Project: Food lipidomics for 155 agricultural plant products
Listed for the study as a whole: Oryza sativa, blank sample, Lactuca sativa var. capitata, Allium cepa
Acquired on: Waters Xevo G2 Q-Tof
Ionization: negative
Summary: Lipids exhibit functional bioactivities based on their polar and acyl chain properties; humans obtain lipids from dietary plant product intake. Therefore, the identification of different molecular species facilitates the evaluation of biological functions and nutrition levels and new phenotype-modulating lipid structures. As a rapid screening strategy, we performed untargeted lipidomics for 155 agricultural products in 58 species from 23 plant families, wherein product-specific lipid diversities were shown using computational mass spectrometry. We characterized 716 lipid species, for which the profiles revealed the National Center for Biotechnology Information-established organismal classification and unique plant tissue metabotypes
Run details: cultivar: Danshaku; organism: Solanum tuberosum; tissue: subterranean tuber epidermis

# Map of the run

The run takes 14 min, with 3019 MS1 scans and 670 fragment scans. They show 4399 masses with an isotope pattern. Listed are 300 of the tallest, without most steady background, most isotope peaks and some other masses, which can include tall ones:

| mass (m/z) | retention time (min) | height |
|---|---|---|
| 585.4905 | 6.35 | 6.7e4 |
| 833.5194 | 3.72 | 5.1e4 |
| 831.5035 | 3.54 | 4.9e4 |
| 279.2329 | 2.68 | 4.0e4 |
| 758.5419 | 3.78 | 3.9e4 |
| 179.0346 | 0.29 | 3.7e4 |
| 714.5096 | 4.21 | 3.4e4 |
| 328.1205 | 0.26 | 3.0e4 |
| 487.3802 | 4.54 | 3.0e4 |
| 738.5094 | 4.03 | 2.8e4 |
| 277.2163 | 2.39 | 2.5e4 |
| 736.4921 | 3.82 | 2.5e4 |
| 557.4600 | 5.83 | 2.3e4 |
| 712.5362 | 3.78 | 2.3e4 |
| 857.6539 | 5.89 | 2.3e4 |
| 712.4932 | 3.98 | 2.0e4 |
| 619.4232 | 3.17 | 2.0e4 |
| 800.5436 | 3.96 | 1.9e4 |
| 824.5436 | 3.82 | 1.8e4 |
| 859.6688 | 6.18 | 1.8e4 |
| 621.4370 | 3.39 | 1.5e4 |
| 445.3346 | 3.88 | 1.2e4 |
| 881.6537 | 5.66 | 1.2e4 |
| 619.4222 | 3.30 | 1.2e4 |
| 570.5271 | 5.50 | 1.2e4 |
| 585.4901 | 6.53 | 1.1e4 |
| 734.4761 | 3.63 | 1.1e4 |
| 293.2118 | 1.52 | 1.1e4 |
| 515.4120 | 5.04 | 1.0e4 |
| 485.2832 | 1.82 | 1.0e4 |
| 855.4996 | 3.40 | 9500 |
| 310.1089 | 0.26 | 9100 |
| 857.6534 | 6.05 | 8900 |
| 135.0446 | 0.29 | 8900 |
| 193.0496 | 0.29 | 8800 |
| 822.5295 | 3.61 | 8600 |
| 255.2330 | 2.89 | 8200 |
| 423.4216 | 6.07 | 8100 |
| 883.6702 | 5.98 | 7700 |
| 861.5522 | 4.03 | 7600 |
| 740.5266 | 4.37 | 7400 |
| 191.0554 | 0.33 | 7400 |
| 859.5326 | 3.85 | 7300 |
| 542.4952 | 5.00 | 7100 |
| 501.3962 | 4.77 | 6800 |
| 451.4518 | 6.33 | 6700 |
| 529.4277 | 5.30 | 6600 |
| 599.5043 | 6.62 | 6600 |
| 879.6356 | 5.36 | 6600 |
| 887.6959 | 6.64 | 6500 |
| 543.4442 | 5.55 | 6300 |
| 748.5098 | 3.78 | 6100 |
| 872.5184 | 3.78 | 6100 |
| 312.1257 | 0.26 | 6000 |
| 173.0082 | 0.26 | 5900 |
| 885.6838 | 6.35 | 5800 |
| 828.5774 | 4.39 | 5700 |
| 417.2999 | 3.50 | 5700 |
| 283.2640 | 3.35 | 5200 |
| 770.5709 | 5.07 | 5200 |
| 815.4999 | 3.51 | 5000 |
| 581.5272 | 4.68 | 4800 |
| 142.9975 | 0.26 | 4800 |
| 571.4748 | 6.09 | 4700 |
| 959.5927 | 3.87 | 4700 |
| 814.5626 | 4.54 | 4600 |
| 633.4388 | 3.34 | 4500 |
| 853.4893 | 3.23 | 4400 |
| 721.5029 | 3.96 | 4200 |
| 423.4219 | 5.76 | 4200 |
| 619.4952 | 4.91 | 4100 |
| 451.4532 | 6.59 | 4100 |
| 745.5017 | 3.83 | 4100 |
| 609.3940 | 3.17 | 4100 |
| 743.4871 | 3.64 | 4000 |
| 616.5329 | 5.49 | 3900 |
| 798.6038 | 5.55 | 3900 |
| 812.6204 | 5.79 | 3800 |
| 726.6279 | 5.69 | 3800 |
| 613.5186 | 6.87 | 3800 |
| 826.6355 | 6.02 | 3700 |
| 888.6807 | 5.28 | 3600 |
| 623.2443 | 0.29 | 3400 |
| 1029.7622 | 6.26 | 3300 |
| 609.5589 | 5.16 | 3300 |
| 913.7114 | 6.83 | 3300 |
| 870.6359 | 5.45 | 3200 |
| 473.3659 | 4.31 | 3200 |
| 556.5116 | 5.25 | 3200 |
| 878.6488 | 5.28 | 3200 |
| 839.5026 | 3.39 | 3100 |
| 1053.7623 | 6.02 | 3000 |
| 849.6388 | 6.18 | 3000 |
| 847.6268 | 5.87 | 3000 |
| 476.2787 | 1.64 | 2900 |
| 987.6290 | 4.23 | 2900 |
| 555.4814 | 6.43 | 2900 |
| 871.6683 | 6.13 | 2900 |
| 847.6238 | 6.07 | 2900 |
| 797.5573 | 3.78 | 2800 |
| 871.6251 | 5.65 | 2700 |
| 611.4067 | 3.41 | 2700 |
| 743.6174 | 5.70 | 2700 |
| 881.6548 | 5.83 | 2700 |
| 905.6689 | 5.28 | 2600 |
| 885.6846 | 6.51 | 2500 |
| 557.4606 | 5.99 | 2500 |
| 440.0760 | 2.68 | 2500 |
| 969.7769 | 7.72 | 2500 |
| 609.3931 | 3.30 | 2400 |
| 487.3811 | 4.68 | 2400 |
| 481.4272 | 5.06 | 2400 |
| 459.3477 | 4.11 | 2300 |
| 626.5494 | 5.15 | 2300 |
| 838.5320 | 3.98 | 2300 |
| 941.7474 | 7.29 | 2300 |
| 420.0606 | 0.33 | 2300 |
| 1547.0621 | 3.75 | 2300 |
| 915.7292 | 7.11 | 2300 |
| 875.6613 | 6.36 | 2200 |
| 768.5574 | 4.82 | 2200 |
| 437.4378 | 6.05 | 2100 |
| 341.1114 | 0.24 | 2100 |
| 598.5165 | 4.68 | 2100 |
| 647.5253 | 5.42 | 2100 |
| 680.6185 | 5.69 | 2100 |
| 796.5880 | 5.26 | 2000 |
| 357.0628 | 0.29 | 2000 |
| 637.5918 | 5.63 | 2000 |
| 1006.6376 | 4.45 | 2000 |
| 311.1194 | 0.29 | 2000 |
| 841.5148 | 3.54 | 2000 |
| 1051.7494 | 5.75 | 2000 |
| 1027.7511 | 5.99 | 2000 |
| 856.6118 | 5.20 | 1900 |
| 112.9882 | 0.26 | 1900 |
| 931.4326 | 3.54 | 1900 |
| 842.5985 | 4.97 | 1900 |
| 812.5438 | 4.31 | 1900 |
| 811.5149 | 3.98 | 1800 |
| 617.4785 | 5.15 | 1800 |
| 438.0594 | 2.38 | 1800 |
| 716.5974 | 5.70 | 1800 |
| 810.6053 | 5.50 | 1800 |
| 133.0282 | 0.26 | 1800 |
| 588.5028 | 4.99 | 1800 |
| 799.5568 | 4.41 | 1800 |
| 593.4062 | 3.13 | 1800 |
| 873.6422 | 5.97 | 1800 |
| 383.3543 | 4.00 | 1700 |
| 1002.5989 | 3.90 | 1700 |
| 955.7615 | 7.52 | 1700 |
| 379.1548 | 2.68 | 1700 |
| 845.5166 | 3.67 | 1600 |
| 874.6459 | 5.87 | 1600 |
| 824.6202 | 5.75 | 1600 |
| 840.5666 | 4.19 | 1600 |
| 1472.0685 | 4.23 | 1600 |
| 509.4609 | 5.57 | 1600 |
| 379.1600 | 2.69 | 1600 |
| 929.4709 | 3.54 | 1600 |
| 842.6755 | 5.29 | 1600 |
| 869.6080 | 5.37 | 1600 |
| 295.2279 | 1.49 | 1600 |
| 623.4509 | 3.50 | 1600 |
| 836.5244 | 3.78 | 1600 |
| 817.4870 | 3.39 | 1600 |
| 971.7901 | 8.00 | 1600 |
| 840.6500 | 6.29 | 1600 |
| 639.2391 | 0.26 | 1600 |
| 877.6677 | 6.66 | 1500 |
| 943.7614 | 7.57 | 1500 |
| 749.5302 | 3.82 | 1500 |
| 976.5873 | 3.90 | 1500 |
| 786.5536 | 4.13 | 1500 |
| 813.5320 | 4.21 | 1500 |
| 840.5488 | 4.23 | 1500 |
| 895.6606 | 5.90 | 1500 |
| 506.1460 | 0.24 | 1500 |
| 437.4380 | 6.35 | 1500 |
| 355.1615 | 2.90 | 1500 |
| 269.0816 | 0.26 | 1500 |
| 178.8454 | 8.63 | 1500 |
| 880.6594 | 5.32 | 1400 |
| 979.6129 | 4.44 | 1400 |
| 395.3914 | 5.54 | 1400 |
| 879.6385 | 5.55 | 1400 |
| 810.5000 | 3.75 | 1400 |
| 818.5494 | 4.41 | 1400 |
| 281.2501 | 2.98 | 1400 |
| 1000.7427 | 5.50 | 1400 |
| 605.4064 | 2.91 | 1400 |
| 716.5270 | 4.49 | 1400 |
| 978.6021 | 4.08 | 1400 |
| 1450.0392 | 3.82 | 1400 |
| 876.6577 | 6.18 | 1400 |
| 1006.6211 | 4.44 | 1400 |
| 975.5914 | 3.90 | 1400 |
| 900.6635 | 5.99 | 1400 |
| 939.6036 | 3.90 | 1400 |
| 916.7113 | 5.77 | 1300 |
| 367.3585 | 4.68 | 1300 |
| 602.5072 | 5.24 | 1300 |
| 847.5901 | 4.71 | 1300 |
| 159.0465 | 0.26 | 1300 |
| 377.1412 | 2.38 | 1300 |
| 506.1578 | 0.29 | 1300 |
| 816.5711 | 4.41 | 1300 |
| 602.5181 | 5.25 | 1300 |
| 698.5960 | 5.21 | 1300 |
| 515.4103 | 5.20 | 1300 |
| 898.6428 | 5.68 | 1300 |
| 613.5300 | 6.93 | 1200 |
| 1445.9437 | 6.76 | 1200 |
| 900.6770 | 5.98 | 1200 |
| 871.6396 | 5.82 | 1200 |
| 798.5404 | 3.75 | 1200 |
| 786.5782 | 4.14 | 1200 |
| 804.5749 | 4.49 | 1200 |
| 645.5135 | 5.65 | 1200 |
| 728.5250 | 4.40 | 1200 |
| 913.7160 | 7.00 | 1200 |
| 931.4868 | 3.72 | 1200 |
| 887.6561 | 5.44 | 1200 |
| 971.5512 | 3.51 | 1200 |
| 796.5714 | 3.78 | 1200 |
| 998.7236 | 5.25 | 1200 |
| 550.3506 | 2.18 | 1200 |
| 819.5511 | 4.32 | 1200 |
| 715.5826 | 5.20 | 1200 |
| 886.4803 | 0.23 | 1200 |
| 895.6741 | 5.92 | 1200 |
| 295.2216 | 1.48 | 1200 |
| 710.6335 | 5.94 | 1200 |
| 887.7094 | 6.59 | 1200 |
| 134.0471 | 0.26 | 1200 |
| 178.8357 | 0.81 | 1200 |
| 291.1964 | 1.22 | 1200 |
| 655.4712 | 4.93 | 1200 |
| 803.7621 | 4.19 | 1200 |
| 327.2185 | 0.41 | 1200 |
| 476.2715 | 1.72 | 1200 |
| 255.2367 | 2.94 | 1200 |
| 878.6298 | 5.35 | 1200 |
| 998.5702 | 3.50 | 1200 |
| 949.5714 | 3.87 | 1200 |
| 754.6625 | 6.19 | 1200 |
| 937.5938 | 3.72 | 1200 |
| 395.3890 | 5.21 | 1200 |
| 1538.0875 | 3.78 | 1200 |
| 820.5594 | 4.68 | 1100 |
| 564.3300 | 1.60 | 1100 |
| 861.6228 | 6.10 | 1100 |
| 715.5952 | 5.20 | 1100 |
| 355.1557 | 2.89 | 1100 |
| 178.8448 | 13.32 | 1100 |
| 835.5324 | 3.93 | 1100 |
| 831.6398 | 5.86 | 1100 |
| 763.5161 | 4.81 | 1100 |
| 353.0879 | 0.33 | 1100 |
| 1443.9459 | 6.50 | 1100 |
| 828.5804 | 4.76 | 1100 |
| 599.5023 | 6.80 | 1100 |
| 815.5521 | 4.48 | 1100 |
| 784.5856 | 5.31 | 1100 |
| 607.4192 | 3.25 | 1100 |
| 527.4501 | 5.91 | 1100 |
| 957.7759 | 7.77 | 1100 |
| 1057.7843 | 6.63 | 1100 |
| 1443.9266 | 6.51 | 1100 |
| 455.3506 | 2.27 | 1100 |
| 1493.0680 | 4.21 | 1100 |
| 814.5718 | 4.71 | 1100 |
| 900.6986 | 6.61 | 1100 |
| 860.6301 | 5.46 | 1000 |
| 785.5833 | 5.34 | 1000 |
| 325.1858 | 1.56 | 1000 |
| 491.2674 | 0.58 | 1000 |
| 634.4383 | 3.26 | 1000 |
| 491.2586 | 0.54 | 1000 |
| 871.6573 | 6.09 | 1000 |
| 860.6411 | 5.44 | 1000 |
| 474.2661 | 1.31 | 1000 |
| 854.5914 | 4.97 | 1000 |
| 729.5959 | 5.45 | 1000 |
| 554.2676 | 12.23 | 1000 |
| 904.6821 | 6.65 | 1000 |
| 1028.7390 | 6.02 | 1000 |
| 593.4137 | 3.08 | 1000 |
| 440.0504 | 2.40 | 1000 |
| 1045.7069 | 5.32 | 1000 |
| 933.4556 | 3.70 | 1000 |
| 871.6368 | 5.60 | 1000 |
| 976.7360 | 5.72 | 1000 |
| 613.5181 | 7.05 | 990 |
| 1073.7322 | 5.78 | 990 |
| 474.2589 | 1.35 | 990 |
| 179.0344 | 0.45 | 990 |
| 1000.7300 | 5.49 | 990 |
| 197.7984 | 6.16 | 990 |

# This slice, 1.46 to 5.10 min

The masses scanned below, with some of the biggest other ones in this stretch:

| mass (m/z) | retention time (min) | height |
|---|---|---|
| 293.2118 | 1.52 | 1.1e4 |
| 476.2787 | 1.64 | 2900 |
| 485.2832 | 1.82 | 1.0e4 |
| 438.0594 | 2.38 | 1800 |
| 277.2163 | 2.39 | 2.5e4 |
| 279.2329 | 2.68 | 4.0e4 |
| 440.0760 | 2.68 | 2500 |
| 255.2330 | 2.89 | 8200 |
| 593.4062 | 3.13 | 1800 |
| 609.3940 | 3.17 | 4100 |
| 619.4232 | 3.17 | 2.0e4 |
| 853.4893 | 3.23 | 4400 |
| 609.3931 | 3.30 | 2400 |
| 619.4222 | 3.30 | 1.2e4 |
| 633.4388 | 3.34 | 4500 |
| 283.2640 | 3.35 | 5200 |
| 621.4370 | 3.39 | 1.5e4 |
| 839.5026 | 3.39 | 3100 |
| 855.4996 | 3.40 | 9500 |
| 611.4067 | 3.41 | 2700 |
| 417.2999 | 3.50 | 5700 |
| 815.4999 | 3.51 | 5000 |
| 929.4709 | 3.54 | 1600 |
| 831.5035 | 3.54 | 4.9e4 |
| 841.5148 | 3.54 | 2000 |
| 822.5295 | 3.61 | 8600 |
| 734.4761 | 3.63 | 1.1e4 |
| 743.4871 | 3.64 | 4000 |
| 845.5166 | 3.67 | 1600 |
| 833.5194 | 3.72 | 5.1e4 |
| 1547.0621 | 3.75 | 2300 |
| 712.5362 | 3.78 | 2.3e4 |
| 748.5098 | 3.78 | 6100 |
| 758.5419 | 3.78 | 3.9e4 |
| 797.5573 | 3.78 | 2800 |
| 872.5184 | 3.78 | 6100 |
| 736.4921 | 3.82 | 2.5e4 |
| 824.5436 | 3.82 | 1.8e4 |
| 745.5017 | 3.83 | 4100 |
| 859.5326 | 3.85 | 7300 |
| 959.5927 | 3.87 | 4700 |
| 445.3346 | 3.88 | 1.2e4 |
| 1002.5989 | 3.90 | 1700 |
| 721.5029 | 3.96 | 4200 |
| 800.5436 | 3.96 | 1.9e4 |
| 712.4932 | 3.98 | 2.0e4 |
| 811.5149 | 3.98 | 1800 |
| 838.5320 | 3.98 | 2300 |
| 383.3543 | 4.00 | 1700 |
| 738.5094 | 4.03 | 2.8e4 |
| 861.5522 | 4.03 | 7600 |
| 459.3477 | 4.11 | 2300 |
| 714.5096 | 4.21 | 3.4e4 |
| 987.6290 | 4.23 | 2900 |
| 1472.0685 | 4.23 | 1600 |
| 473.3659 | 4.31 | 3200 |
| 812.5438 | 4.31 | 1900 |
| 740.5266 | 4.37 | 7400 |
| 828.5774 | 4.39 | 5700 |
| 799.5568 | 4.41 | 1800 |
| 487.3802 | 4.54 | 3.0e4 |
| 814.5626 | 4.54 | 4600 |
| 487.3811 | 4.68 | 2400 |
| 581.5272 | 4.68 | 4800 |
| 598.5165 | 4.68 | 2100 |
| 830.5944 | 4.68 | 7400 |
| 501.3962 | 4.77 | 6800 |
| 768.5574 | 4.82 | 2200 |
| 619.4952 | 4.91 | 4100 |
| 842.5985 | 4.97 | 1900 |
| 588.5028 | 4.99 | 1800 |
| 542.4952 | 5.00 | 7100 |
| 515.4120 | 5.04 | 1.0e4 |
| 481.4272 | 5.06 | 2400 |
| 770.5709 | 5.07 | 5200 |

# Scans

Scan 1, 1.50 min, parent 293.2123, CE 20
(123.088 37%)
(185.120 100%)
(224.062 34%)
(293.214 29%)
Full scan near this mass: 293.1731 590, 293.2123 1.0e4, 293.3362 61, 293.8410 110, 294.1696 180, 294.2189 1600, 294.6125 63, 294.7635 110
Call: Tentative composition C18H29O3-. Some main peaks are unassigned, so the spectrum may be mixed.

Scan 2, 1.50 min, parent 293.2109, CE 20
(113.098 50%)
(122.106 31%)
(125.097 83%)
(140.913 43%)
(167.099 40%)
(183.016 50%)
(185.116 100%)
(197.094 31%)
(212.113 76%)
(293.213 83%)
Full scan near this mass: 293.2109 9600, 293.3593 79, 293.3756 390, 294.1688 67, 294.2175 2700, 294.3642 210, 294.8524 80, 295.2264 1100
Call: Tentative composition C18H29O3-. This spectrum alone may not be enough to confirm it. Some main peaks are unassigned, so the spectrum may be mixed.

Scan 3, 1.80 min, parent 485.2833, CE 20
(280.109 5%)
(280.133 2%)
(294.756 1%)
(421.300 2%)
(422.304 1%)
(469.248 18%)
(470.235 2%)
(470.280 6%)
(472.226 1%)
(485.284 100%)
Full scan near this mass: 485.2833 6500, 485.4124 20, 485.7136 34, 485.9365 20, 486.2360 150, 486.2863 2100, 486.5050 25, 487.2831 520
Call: Tentatively CC(C)(C)c1cc2c(c(C(C)(C)C)c1)OP(=O)(O)Oc1c(cc(C(C)(C)C)cc1C(C)(C)C)C2 (C29H43O4P, [M-H]-). This scan alone may not settle the call.
Annotated peaks: 469.248 = C28H38O4P- (loss of CH4); 485.284 = C29H42O4P- (precursor)
Chance of each structure for C29H43O4P [M-H]-: CC(C)(C)c1cc2c(c(C(C)(C)C)c1)OP(=O)(O)Oc1c(cc(C(C)(C)C)cc1C(C)(C)C)C2 58%; other 42%

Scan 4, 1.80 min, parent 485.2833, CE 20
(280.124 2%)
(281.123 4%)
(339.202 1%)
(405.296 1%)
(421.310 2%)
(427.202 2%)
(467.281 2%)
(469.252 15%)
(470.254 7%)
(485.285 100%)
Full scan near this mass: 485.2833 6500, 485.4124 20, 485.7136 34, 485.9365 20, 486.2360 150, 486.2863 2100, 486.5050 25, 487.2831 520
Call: Tentatively CC(C)(C)c1cc2c(c(C(C)(C)C)c1)OP(=O)(O)Oc1c(cc(C(C)(C)C)cc1C(C)(C)C)C2 (C29H43O4P, [M-H]-). This scan alone may not settle the call.
Annotated peaks: 427.202 = C25H32O4P- (loss of C4H10); 469.252 = C28H38O4P- (loss of CH4); 485.285 = C29H42O4P- (precursor)
Chance of each structure for C29H43O4P [M-H]-: CC(C)(C)c1cc2c(c(C(C)(C)C)c1)OP(=O)(O)Oc1c(cc(C(C)(C)C)cc1C(C)(C)C)C2 58%; other 42%

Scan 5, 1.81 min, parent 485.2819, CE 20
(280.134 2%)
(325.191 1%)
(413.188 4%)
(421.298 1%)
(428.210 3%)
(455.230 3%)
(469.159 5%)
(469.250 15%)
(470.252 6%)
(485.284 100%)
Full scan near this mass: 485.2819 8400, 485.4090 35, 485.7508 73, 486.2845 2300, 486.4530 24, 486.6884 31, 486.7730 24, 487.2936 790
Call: Tentatively CC(C)(C)c1cc2c(c(C(C)(C)C)c1)OP(=O)(O)Oc1c(cc(C(C)(C)C)cc1C(C)(C)C)C2 (C29H43O4P, [M-H]-). This scan alone may not settle the call.
Annotated peaks: 325.191 = C18H30O3P-; 413.188 = C24H30O4P- (loss of C5H12); 469.250 = C28H38O4P- (loss of CH4); 485.284 = C29H42O4P- (precursor)
Chance of each structure for C29H43O4P [M-H]-: CC(C)(C)c1cc2c(c(C(C)(C)C)c1)OP(=O)(O)Oc1c(cc(C(C)(C)C)cc1C(C)(C)C)C2 58%; other 42%

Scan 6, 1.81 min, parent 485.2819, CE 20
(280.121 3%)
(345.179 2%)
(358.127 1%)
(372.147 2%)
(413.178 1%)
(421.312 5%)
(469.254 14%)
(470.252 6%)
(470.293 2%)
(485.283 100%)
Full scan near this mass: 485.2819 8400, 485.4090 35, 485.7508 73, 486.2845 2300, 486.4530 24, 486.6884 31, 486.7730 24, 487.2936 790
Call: Tentatively CC(C)(C)c1cc2c(c(C(C)(C)C)c1)OP(=O)(O)Oc1c(cc(C(C)(C)C)cc1C(C)(C)C)C2 (C29H43O4P, [M-H]-). This scan alone may not settle the call.
Annotated peaks: 469.254 = C28H38O4P- (loss of CH4); 485.283 = C29H42O4P- (precursor)
Chance of each structure for C29H43O4P [M-H]-: CC(C)(C)c1cc2c(c(C(C)(C)C)c1)OP(=O)(O)Oc1c(cc(C(C)(C)C)cc1C(C)(C)C)C2 58%; other 42%

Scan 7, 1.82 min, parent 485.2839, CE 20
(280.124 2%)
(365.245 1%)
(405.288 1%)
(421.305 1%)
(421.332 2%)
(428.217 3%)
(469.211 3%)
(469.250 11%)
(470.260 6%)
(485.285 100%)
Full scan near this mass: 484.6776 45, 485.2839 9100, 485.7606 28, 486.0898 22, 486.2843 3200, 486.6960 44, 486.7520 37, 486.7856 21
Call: Tentatively CC(C)(C)c1cc2c(c(C(C)(C)C)c1)OP(=O)(O)Oc1c(cc(C(C)(C)C)cc1C(C)(C)C)C2 (C29H43O4P, [M-H]-). This scan alone may not settle the call.
Annotated peaks: 469.250 = C28H38O4P- (loss of CH4); 485.285 = C29H42O4P- (precursor)
Chance of each structure for C29H43O4P [M-H]-: CC(C)(C)c1cc2c(c(C(C)(C)C)c1)OP(=O)(O)Oc1c(cc(C(C)(C)C)cc1C(C)(C)C)C2 58%; other 42%

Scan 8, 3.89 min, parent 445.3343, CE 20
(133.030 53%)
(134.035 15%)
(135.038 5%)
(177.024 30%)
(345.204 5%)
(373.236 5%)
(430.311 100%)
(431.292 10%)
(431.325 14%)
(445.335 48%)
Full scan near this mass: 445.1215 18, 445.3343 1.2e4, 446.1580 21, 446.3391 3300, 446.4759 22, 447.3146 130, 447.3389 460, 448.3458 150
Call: Tentative composition C28H45O4-.
Annotated peaks: 133.030 = C8H5O2-; 373.236 = C23H33O4- (loss of C5H12); 445.335 = C28H45O4- (precursor)
Chance of each structure for C28H46O4 [M-H]-: octadecyl (E)-3-(4-hydroxy-3-methoxyphenyl)prop-2-enoate, CCCCCCCCCCCCCCCCCCOC(=O)C=Cc1ccc(O)c(OC)c1 23%; COc1cc(C=CC(=O)OCCCCCCCCCCCCCCCC(C)C)ccc1O 13%; octadecyl (E)-3-(3-hydroxy-4-methoxyphenyl)prop-2-enoate, CCCCCCCCCCCCCCCCCCOC(=O)C=Cc1ccc(OC)c(O)c1 5%; other 59%

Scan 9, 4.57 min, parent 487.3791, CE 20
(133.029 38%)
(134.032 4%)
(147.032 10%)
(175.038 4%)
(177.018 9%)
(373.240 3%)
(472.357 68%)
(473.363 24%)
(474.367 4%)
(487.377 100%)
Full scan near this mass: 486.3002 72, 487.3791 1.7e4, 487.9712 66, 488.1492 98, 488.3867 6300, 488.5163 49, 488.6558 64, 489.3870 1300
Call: [M-H]- of C31H52O4; a weak lead is henicosyl 3-(4-hydroxy-3-methoxyphenyl)prop-2-enoate, CCCCCCCCCCCCCCCCCCCCCOC(=O)C=Cc1ccc(O)c(OC)c1 or something close to it. Class: Cinnamic acids and derivatives.
Annotated peaks: 133.029 = C8H5O2-; 177.018 = C9H5O4-; 373.240 = C23H33O4-; 487.377 = C31H51O4- (precursor)

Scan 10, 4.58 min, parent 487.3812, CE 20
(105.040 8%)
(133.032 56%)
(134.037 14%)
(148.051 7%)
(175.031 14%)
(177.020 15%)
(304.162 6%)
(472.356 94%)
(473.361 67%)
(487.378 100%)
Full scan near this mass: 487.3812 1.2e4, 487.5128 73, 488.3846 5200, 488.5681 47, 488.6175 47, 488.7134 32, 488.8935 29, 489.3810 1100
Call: Likely formula C31H52O4 ([M-H]-, ion C31H51O4-). Class: Cinnamic acids and derivatives. This scan alone may not settle the call.
Annotated peaks: 177.020 = C9H5O4-; 473.361 = C30H49O4- (loss of CH2); 487.378 = C31H51O4- (precursor)
Chance of each structure for C31H52O4 [M-H]-: henicosyl 3-(4-hydroxy-3-methoxyphenyl)prop-2-enoate, CCCCCCCCCCCCCCCCCCCCCOC(=O)C=Cc1ccc(O)c(OC)c1 48%; other 52%

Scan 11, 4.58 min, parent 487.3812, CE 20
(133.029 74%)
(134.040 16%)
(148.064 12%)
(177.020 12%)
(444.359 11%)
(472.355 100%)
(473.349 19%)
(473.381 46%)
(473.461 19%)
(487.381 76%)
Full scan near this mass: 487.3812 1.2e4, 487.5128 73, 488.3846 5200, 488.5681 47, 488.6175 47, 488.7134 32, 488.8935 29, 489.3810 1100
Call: Tentative composition C31H51O4-.
Annotated peaks: 133.029 = C8H5O2-; 177.020 = C9H5O4-; 487.381 = C31H51O4- (precursor)
Chance of each structure for C31H52O4 [M-H]-: henicosyl 3-(4-hydroxy-3-methoxyphenyl)prop-2-enoate, CCCCCCCCCCCCCCCCCCCCCOC(=O)C=Cc1ccc(O)c(OC)c1 20%; other 80%

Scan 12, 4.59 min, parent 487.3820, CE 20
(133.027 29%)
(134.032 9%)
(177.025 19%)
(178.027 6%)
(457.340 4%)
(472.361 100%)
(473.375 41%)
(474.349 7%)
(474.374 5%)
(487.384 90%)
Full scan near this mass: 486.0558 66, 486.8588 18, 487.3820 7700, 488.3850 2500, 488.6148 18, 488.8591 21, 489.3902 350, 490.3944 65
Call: The ion is C31H51O4-. This scan alone may not settle the call. Some main peaks are unassigned, so the spectrum may be mixed.

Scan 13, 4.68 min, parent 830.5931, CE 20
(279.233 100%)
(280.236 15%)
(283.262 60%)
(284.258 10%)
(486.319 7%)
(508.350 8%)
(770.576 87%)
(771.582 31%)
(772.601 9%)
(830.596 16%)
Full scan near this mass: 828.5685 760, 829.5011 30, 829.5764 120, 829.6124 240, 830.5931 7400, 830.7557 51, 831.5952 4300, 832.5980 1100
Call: Lipid: PC 18:0_18:2 (C44H84NO8P, [M+HCOO]-). Chain lengths come from the fragments; sn-positions and double-bond positions are open.
Annotated peaks: 279.233 = C18H31O2-; 283.262 = C18H35O2-; 284.258 = C17H34NO2-; 486.319 = C22H49NO8P-; 830.596 = C45H85NO10P- (precursor)

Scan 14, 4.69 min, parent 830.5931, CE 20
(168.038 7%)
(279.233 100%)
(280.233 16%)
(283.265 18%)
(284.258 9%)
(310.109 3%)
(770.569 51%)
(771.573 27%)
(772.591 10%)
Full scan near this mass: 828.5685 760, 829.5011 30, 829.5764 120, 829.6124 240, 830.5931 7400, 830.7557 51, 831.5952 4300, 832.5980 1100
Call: phosphatidylcholine; PC 18:0_18:2; C44H84NO8P; [M+HCOO]-.
Annotated peaks: 279.233 = C18H31O2-; 283.265 = C18H35O2-; 284.258 = C17H34NO2-; 770.569 = C43H81NO8P- (loss of C2H4O2)

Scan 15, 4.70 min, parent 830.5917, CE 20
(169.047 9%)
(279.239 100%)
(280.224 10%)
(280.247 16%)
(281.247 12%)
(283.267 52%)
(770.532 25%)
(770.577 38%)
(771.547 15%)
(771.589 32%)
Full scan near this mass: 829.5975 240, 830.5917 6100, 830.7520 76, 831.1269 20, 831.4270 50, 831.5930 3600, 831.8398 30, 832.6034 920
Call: The ion is C45H85NO10P-.

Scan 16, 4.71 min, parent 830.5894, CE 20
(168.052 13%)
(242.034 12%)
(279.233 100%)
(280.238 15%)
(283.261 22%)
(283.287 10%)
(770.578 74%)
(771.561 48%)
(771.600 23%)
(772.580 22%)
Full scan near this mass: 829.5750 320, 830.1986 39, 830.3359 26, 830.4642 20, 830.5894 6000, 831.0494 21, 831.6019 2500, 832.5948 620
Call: A weak lead: PC 36:2, C44H84NO8P, [M+HCOO]-.
Annotated peaks: 168.052 = C4H10NO6-; 279.233 = C18H31O2-; 771.561 = C43H80O9P- (loss of C2H5NO); 772.580 = C43H83NO8P- (loss of C2H2O2)

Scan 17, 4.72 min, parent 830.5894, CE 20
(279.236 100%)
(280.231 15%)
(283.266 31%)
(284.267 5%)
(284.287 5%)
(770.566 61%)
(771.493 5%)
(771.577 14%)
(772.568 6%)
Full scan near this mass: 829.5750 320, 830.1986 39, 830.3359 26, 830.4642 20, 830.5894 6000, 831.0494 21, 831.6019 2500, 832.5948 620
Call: The fragments point to phosphatidylcholine: PC 18:0_18:2, C44H84NO8P, [M+HCOO]-.
Annotated peaks: 280.231 = C17H30NO2-; 283.266 = C18H35O2-; 770.566 = C43H81NO8P- (loss of C2H4O2)

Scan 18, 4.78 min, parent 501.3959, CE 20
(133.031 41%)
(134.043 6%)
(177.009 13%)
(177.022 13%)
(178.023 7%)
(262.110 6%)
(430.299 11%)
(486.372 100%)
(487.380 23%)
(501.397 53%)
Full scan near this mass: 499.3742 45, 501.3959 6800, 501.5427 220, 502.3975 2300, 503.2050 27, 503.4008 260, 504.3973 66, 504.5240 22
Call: [M-H]- of C32H54O4; a weak lead is Docosyl trans-ferulate, CCCCCCCCCCCCCCCCCCCCCCOC(=O)C=Cc1ccc(O)c(OC)c1 or something close to it. Class: Cinnamic acids and derivatives.
Annotated peaks: 133.031 = C8H5O2-; 487.380 = C31H51O4- (loss of CH2); 501.397 = C32H53O4- (precursor)
Chance of each structure for C32H54O4 [M-H]-: Docosyl trans-ferulate, CCCCCCCCCCCCCCCCCCCCCCOC(=O)C=Cc1ccc(O)c(OC)c1 40%; other 60%

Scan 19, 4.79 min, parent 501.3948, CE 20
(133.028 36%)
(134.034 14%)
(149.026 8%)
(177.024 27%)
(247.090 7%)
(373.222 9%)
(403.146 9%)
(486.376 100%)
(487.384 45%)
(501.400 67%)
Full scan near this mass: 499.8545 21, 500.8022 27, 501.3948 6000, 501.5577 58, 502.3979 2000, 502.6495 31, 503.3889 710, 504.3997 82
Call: Likely formula C32H54O4 ([M-H]-, ion C32H53O4-).
Annotated peaks: 133.028 = C8H5O2-; 487.384 = C31H51O4- (loss of CH2); 501.400 = C32H53O4- (precursor)
Chance of each structure for C32H54O4 [M-H]-: Docosyl trans-ferulate, CCCCCCCCCCCCCCCCCCCCCCOC(=O)C=Cc1ccc(O)c(OC)c1 40%; other 60%

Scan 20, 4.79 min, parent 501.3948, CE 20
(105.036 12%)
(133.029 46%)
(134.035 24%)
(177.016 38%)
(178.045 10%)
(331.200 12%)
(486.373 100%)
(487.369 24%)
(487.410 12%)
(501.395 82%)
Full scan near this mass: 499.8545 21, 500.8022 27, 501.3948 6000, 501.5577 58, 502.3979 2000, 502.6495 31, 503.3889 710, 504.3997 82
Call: Likely formula C32H54O4 ([M-H]-, ion C32H53O4-). This scan alone may not settle the call.
Annotated peaks: 105.036 = C7H5O-; 133.029 = C8H5O2-; 501.395 = C32H53O4- (precursor)
Chance of each structure for C32H54O4 [M-H]-: Docosyl trans-ferulate, CCCCCCCCCCCCCCCCCCCCCCOC(=O)C=Cc1ccc(O)c(OC)c1 29%; other 71%

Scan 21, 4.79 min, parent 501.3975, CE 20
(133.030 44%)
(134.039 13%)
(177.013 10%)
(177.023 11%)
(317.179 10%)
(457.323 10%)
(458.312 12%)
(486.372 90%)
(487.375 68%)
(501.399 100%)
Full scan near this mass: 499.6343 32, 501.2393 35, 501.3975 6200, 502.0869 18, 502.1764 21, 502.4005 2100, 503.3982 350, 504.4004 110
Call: Tentative composition C32H53O4-.

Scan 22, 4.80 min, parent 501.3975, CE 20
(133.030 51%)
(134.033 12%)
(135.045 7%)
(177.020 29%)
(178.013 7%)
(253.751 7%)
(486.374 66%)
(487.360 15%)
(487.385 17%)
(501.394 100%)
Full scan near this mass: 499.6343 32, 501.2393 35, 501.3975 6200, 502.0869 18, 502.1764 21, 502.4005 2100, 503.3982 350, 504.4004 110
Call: Likely formula C32H54O4 ([M-H]-, ion C32H53O4-).
Annotated peaks: 133.030 = C8H5O2-; 135.045 = C8H7O2-; 177.020 = C9H5O4-; 501.394 = C32H53O4- (precursor)
Chance of each structure for C32H54O4 [M-H]-: Docosyl trans-ferulate, CCCCCCCCCCCCCCCCCCCCCCOC(=O)C=Cc1ccc(O)c(OC)c1 39%; other 61%

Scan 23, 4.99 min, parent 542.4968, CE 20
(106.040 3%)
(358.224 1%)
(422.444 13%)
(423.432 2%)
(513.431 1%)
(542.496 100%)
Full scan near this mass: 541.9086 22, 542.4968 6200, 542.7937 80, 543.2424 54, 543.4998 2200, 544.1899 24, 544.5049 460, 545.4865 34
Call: Tentative composition C36H64NO2-.

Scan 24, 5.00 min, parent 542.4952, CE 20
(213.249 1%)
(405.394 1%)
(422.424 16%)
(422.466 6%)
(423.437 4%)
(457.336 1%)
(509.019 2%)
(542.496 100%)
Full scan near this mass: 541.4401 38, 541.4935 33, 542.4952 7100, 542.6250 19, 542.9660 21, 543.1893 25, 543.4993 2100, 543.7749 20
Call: The ion is C36H64NO2-. This scan alone may not settle the call.

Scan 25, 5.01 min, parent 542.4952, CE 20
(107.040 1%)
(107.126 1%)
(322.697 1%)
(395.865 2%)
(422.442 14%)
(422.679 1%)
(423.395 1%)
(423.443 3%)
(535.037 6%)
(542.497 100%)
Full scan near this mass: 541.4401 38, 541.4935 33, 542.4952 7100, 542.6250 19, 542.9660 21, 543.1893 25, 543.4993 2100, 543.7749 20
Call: Tentative composition C36H64NO2-.

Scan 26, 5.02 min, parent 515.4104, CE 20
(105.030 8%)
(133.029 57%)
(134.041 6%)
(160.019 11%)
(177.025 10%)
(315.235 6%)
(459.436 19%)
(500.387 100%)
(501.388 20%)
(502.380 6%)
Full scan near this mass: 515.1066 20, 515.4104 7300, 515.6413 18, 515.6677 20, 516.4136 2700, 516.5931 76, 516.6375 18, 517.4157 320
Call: [M-H]- of C33H56O4; a weak lead is tricosyl 3-(4-hydroxy-3-methoxyphenyl)prop-2-enoate, CCCCCCCCCCCCCCCCCCCCCCCOC(=O)C=Cc1ccc(O)c(OC)c1 or something close to it. Class: Cinnamic acids and derivatives. This scan alone may not settle the call.
Annotated peaks: 133.029 = C8H5O2-; 315.235 = C21H31O2-
Chance of each structure for C33H56O4 [M-H]-: tricosyl 3-(4-hydroxy-3-methoxyphenyl)prop-2-enoate, CCCCCCCCCCCCCCCCCCCCCCCOC(=O)C=Cc1ccc(O)c(OC)c1 15%; 12-methyldocosyl 3-(4-hydroxy-3-methoxyphenyl)prop-2-enoate, CCCCCCCCCCC(C)CCCCCCCCCCCOC(=O)C=Cc1ccc(O)c(OC)c1 10%; other 75%

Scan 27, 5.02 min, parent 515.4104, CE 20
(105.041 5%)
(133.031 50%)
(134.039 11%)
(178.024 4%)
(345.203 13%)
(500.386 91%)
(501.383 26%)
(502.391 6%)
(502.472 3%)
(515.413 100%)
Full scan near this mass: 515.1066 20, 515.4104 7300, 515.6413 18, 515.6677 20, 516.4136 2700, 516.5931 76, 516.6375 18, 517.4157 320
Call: Tentative composition C33H55O4-. This scan alone may not settle the call.
Annotated peaks: 133.031 = C8H5O2-; 515.413 = C33H55O4- (precursor)
Chance of each structure for C33H56O4 [M-H]-: tricosyl 3-(4-hydroxy-3-methoxyphenyl)prop-2-enoate, CCCCCCCCCCCCCCCCCCCCCCCOC(=O)C=Cc1ccc(O)c(OC)c1 13%; 12-methyldocosyl 3-(4-hydroxy-3-methoxyphenyl)prop-2-enoate, CCCCCCCCCCC(C)CCCCCCCCCCCOC(=O)C=Cc1ccc(O)c(OC)c1 5%; other 82%

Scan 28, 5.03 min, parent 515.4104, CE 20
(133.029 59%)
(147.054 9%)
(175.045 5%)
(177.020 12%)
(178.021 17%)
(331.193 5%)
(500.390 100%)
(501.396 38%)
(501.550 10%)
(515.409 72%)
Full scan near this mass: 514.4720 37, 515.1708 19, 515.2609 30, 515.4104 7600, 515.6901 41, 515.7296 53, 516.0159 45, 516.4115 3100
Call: [M-H]- of C33H56O4; a weak lead is tricosyl 3-(4-hydroxy-3-methoxyphenyl)prop-2-enoate, CCCCCCCCCCCCCCCCCCCCCCCOC(=O)C=Cc1ccc(O)c(OC)c1 or something close to it. Class: Cinnamic acids and derivatives.
Annotated peaks: 133.029 = C8H5O2-; 177.020 = C9H5O4-; 331.193 = C20H27O4-; 515.409 = C33H55O4- (precursor)
Chance of each structure for C33H56O4 [M-H]-: tricosyl 3-(4-hydroxy-3-methoxyphenyl)prop-2-enoate, CCCCCCCCCCCCCCCCCCCCCCCOC(=O)C=Cc1ccc(O)c(OC)c1 16%; 12-methyldocosyl 3-(4-hydroxy-3-methoxyphenyl)prop-2-enoate, CCCCCCCCCCC(C)CCCCCCCCCCCOC(=O)C=Cc1ccc(O)c(OC)c1 11%; other 73%

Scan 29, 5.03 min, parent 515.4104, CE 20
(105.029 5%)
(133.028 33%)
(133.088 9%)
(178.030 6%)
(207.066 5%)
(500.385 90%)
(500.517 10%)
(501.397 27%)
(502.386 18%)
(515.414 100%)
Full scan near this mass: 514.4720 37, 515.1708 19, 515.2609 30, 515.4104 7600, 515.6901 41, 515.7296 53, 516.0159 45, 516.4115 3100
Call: Tentative composition C33H55O4-.
Annotated peaks: 133.028 = C8H5O2-; 207.066 = C11H11O4-; 501.397 = C32H53O4- (loss of CH2); 515.414 = C33H55O4- (precursor)
Chance of each structure for C33H56O4 [M-H]-: tricosyl 3-(4-hydroxy-3-methoxyphenyl)prop-2-enoate, CCCCCCCCCCCCCCCCCCCCCCCOC(=O)C=Cc1ccc(O)c(OC)c1 34%; 12-methyldocosyl 3-(4-hydroxy-3-methoxyphenyl)prop-2-enoate, CCCCCCCCCCC(C)CCCCCCCCCCCOC(=O)C=Cc1ccc(O)c(OC)c1 5%; other 61%

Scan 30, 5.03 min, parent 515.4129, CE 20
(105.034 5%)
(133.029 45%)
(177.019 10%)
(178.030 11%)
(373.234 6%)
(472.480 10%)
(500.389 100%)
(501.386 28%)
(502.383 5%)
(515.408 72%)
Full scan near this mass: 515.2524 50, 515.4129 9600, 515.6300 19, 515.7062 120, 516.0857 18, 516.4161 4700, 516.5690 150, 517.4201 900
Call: [M-H]- of C33H56O4; a weak lead is tricosyl 3-(4-hydroxy-3-methoxyphenyl)prop-2-enoate, CCCCCCCCCCCCCCCCCCCCCCCOC(=O)C=Cc1ccc(O)c(OC)c1 or something close to it. Class: Cinnamic acids and derivatives.
Annotated peaks: 105.034 = C7H5O-; 133.029 = C8H5O2-; 177.019 = C9H5O4-; 515.408 = C33H55O4- (precursor)
Chance of each structure for C33H56O4 [M-H]-: 12-methyldocosyl 3-(4-hydroxy-3-methoxyphenyl)prop-2-enoate, CCCCCCCCCCC(C)CCCCCCCCCCCOC(=O)C=Cc1ccc(O)c(OC)c1 14%; tricosyl 3-(4-hydroxy-3-methoxyphenyl)prop-2-enoate, CCCCCCCCCCCCCCCCCCCCCCCOC(=O)C=Cc1ccc(O)c(OC)c1 14%; other 72%

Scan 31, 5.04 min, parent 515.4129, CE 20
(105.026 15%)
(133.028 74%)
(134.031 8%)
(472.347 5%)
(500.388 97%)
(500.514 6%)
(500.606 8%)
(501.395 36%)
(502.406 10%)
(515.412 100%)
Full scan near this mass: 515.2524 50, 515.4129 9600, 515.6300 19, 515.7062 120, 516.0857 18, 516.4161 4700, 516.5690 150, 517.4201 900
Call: Tentative composition C33H55O4-. This scan alone may not settle the call.
Annotated peaks: 501.395 = C32H53O4- (loss of CH2); 515.412 = C33H55O4- (precursor)
Chance of each structure for C33H56O4 [M-H]-: tricosyl 3-(4-hydroxy-3-methoxyphenyl)prop-2-enoate, CCCCCCCCCCCCCCCCCCCCCCCOC(=O)C=Cc1ccc(O)c(OC)c1 13%; 12-methyldocosyl 3-(4-hydroxy-3-methoxyphenyl)prop-2-enoate, CCCCCCCCCCC(C)CCCCCCCCCCCOC(=O)C=Cc1ccc(O)c(OC)c1 5%; other 82%

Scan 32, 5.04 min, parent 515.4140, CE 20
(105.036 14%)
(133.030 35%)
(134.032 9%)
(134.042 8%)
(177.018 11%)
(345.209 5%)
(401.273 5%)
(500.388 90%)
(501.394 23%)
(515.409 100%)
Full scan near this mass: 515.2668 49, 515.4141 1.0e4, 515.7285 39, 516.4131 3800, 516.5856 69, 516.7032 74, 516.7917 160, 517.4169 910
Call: [M-H]- of C33H56O4; a weak lead is tricosyl 3-(4-hydroxy-3-methoxyphenyl)prop-2-enoate, CCCCCCCCCCCCCCCCCCCCCCCOC(=O)C=Cc1ccc(O)c(OC)c1 or something close to it. Class: Cinnamic acids and derivatives.
Annotated peaks: 105.036 = C7H5O-; 133.030 = C8H5O2-; 177.018 = C9H5O4-; 345.209 = C21H29O4-; 401.273 = C25H37O4-; 515.409 = C33H55O4- (precursor)
Chance of each structure for C33H56O4 [M-H]-: tricosyl 3-(4-hydroxy-3-methoxyphenyl)prop-2-enoate, CCCCCCCCCCCCCCCCCCCCCCCOC(=O)C=Cc1ccc(O)c(OC)c1 16%; 12-methyldocosyl 3-(4-hydroxy-3-methoxyphenyl)prop-2-enoate, CCCCCCCCCCC(C)CCCCCCCCCCCOC(=O)C=Cc1ccc(O)c(OC)c1 11%; other 73%

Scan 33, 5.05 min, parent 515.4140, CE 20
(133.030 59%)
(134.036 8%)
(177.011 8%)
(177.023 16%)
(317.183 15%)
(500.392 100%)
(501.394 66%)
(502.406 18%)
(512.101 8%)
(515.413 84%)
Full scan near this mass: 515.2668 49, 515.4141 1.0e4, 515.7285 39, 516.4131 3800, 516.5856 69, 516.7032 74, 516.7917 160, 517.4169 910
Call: [M-H]- of C33H56O4; a weak lead is tricosyl 3-(4-hydroxy-3-methoxyphenyl)prop-2-enoate, CCCCCCCCCCCCCCCCCCCCCCCOC(=O)C=Cc1ccc(O)c(OC)c1 or something close to it. Class: Cinnamic acids and derivatives.
Annotated peaks: 133.030 = C8H5O2-; 501.394 = C32H53O4- (loss of CH2); 515.413 = C33H55O4- (precursor)
Chance of each structure for C33H56O4 [M-H]-: tricosyl 3-(4-hydroxy-3-methoxyphenyl)prop-2-enoate, CCCCCCCCCCCCCCCCCCCCCCCOC(=O)C=Cc1ccc(O)c(OC)c1 16%; 12-methyldocosyl 3-(4-hydroxy-3-methoxyphenyl)prop-2-enoate, CCCCCCCCCCC(C)CCCCCCCCCCCOC(=O)C=Cc1ccc(O)c(OC)c1 11%; other 73%

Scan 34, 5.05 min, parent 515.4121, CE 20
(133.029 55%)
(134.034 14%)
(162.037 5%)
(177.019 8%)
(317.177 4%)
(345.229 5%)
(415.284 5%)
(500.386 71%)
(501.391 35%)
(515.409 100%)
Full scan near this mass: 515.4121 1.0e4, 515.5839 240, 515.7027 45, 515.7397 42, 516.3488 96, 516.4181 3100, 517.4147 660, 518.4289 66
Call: Likely formula C33H56O4 ([M-H]-, ion C33H55O4-).
Annotated peaks: 133.029 = C8H5O2-; 177.019 = C9H5O4-; 317.177 = C19H25O4-; 415.284 = C26H39O4-; 515.409 = C33H55O4- (precursor)
Chance of each structure for C33H56O4 [M-H]-: tricosyl 3-(4-hydroxy-3-methoxyphenyl)prop-2-enoate, CCCCCCCCCCCCCCCCCCCCCCCOC(=O)C=Cc1ccc(O)c(OC)c1 21%; 12-methyldocosyl 3-(4-hydroxy-3-methoxyphenyl)prop-2-enoate, CCCCCCCCCCC(C)CCCCCCCCCCCOC(=O)C=Cc1ccc(O)c(OC)c1 7%; other 72%

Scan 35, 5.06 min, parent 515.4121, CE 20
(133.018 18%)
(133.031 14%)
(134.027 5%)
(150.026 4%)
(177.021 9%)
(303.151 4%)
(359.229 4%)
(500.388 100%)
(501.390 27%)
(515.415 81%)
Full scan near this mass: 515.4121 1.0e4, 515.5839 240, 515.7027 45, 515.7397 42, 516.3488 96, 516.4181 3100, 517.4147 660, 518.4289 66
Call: Tentative composition C33H55O4-.
Annotated peaks: 133.031 = C8H5O2-; 177.021 = C9H5O4-; 515.415 = C33H55O4- (precursor)
Chance of each structure for C33H56O4 [M-H]-: tricosyl 3-(4-hydroxy-3-methoxyphenyl)prop-2-enoate, CCCCCCCCCCCCCCCCCCCCCCCOC(=O)C=Cc1ccc(O)c(OC)c1 23%; 12-methyldocosyl 3-(4-hydroxy-3-methoxyphenyl)prop-2-enoate, CCCCCCCCCCC(C)CCCCCCCCCCCOC(=O)C=Cc1ccc(O)c(OC)c1 4%; other 73%

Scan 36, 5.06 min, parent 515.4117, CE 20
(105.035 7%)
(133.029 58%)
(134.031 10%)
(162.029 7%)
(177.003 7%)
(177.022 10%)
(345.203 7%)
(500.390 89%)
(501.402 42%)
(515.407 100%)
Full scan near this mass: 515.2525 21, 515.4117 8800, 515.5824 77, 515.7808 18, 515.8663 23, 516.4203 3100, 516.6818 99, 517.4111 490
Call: Tentative composition C33H55O4-. This scan alone may not settle the call.
Annotated peaks: 105.035 = C7H5O-; 133.029 = C8H5O2-; 515.407 = C33H55O4- (precursor)
Chance of each structure for C33H56O4 [M-H]-: tricosyl 3-(4-hydroxy-3-methoxyphenyl)prop-2-enoate, CCCCCCCCCCCCCCCCCCCCCCCOC(=O)C=Cc1ccc(O)c(OC)c1 13%; 12-methyldocosyl 3-(4-hydroxy-3-methoxyphenyl)prop-2-enoate, CCCCCCCCCCC(C)CCCCCCCCCCCOC(=O)C=Cc1ccc(O)c(OC)c1 5%; other 82%

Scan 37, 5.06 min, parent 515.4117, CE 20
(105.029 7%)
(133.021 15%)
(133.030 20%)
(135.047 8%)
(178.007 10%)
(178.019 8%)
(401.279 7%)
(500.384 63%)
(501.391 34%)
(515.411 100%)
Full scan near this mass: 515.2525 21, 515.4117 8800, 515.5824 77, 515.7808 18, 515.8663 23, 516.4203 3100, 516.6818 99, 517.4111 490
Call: Tentative composition C33H55O4-.
Annotated peaks: 133.030 = C8H5O2-; 135.047 = C8H7O2-; 501.391 = C32H53O4- (loss of CH2); 515.411 = C33H55O4- (precursor)
Chance of each structure for C33H56O4 [M-H]-: tricosyl 3-(4-hydroxy-3-methoxyphenyl)prop-2-enoate, CCCCCCCCCCCCCCCCCCCCCCCOC(=O)C=Cc1ccc(O)c(OC)c1 34%; other 66%

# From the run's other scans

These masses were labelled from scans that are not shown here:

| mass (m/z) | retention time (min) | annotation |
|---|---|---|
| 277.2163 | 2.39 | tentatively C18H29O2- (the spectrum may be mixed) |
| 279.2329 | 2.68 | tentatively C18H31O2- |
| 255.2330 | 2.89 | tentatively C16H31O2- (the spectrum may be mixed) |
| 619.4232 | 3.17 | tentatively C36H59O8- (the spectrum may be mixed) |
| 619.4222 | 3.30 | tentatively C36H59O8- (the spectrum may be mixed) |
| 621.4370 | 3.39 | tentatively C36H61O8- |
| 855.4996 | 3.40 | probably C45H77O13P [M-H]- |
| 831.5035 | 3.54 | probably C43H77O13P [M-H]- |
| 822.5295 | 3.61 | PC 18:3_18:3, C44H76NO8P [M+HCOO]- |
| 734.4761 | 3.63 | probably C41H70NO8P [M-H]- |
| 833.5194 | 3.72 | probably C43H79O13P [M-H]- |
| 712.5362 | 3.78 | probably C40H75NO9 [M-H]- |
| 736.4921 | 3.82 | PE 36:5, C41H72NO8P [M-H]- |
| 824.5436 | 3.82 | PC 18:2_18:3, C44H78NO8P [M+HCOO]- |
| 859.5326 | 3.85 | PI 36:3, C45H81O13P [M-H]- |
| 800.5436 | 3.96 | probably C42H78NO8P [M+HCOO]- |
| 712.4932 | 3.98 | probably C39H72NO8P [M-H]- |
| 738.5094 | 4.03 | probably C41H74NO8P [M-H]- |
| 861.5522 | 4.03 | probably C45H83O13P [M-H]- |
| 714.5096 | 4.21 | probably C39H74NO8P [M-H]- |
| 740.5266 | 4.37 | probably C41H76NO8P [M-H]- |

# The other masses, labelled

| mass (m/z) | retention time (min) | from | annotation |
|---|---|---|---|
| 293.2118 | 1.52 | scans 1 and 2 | tentatively C18H29O3- (the spectrum may be mixed) |
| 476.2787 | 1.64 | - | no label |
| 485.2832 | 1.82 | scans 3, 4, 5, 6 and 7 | tentatively CC(C)(C)c1cc2c(c(C(C)(C)C)c1)OP(=O)(O)Oc1c(cc(C(C)(C)C)cc1C(C)(C)C)C2, C29H43O4P [M-H]-, usually a lab contaminant |
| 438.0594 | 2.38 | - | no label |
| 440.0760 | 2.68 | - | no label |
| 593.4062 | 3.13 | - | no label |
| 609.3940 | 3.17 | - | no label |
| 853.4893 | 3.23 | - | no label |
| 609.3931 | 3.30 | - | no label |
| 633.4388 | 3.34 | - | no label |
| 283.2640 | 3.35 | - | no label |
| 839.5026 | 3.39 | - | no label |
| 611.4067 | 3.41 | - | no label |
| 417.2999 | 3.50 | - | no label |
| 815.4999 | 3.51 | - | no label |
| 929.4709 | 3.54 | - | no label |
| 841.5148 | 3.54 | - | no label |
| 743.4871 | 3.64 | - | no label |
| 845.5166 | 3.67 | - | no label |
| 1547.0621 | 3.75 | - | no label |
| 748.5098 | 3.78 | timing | probably [M+Cl]- of the molecule that gives 712.5362 (C40H75NO9) |
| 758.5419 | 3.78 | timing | probably [M+HCOO]- of the molecule that gives 712.5362 (C40H75NO9) |
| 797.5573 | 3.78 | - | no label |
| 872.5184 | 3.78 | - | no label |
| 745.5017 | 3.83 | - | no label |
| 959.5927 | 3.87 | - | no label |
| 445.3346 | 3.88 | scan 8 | tentatively C28H45O4- |
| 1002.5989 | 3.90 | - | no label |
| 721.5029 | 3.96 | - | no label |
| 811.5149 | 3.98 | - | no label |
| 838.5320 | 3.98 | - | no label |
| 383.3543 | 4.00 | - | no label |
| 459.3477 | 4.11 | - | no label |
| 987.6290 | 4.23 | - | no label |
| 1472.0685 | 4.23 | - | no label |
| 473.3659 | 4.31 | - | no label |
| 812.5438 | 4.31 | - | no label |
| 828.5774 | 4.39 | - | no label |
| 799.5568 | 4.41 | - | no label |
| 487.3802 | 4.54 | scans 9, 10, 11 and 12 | tentatively henicosyl 3-(4-hydroxy-3-methoxyphenyl)prop-2-enoate or an isomer, C31H52O4 [M-H]- |
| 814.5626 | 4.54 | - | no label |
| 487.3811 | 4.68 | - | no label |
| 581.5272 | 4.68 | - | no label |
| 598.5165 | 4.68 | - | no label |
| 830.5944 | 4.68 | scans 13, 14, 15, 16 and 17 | PC 18:0_18:2, C44H84NO8P [M+HCOO]- |
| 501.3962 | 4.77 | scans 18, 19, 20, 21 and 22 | tentatively Docosyl trans-ferulate or an isomer, C32H54O4 [M-H]- |
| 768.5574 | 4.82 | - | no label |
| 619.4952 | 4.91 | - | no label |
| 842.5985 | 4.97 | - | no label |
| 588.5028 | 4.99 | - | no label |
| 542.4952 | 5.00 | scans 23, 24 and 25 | tentatively C36H64NO2- |
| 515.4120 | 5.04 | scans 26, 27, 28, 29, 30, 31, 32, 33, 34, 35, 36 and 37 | tentatively tricosyl 3-(4-hydroxy-3-methoxyphenyl)prop-2-enoate or an isomer, C33H56O4 [M-H]- |
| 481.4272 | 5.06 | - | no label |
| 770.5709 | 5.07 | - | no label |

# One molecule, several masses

- At 3.78 min, 3 masses probably come from one molecule, C40H75NO9: 712.5362 [M-H]-, 758.5419 [M+HCOO]- and 748.5098 [M+Cl]-.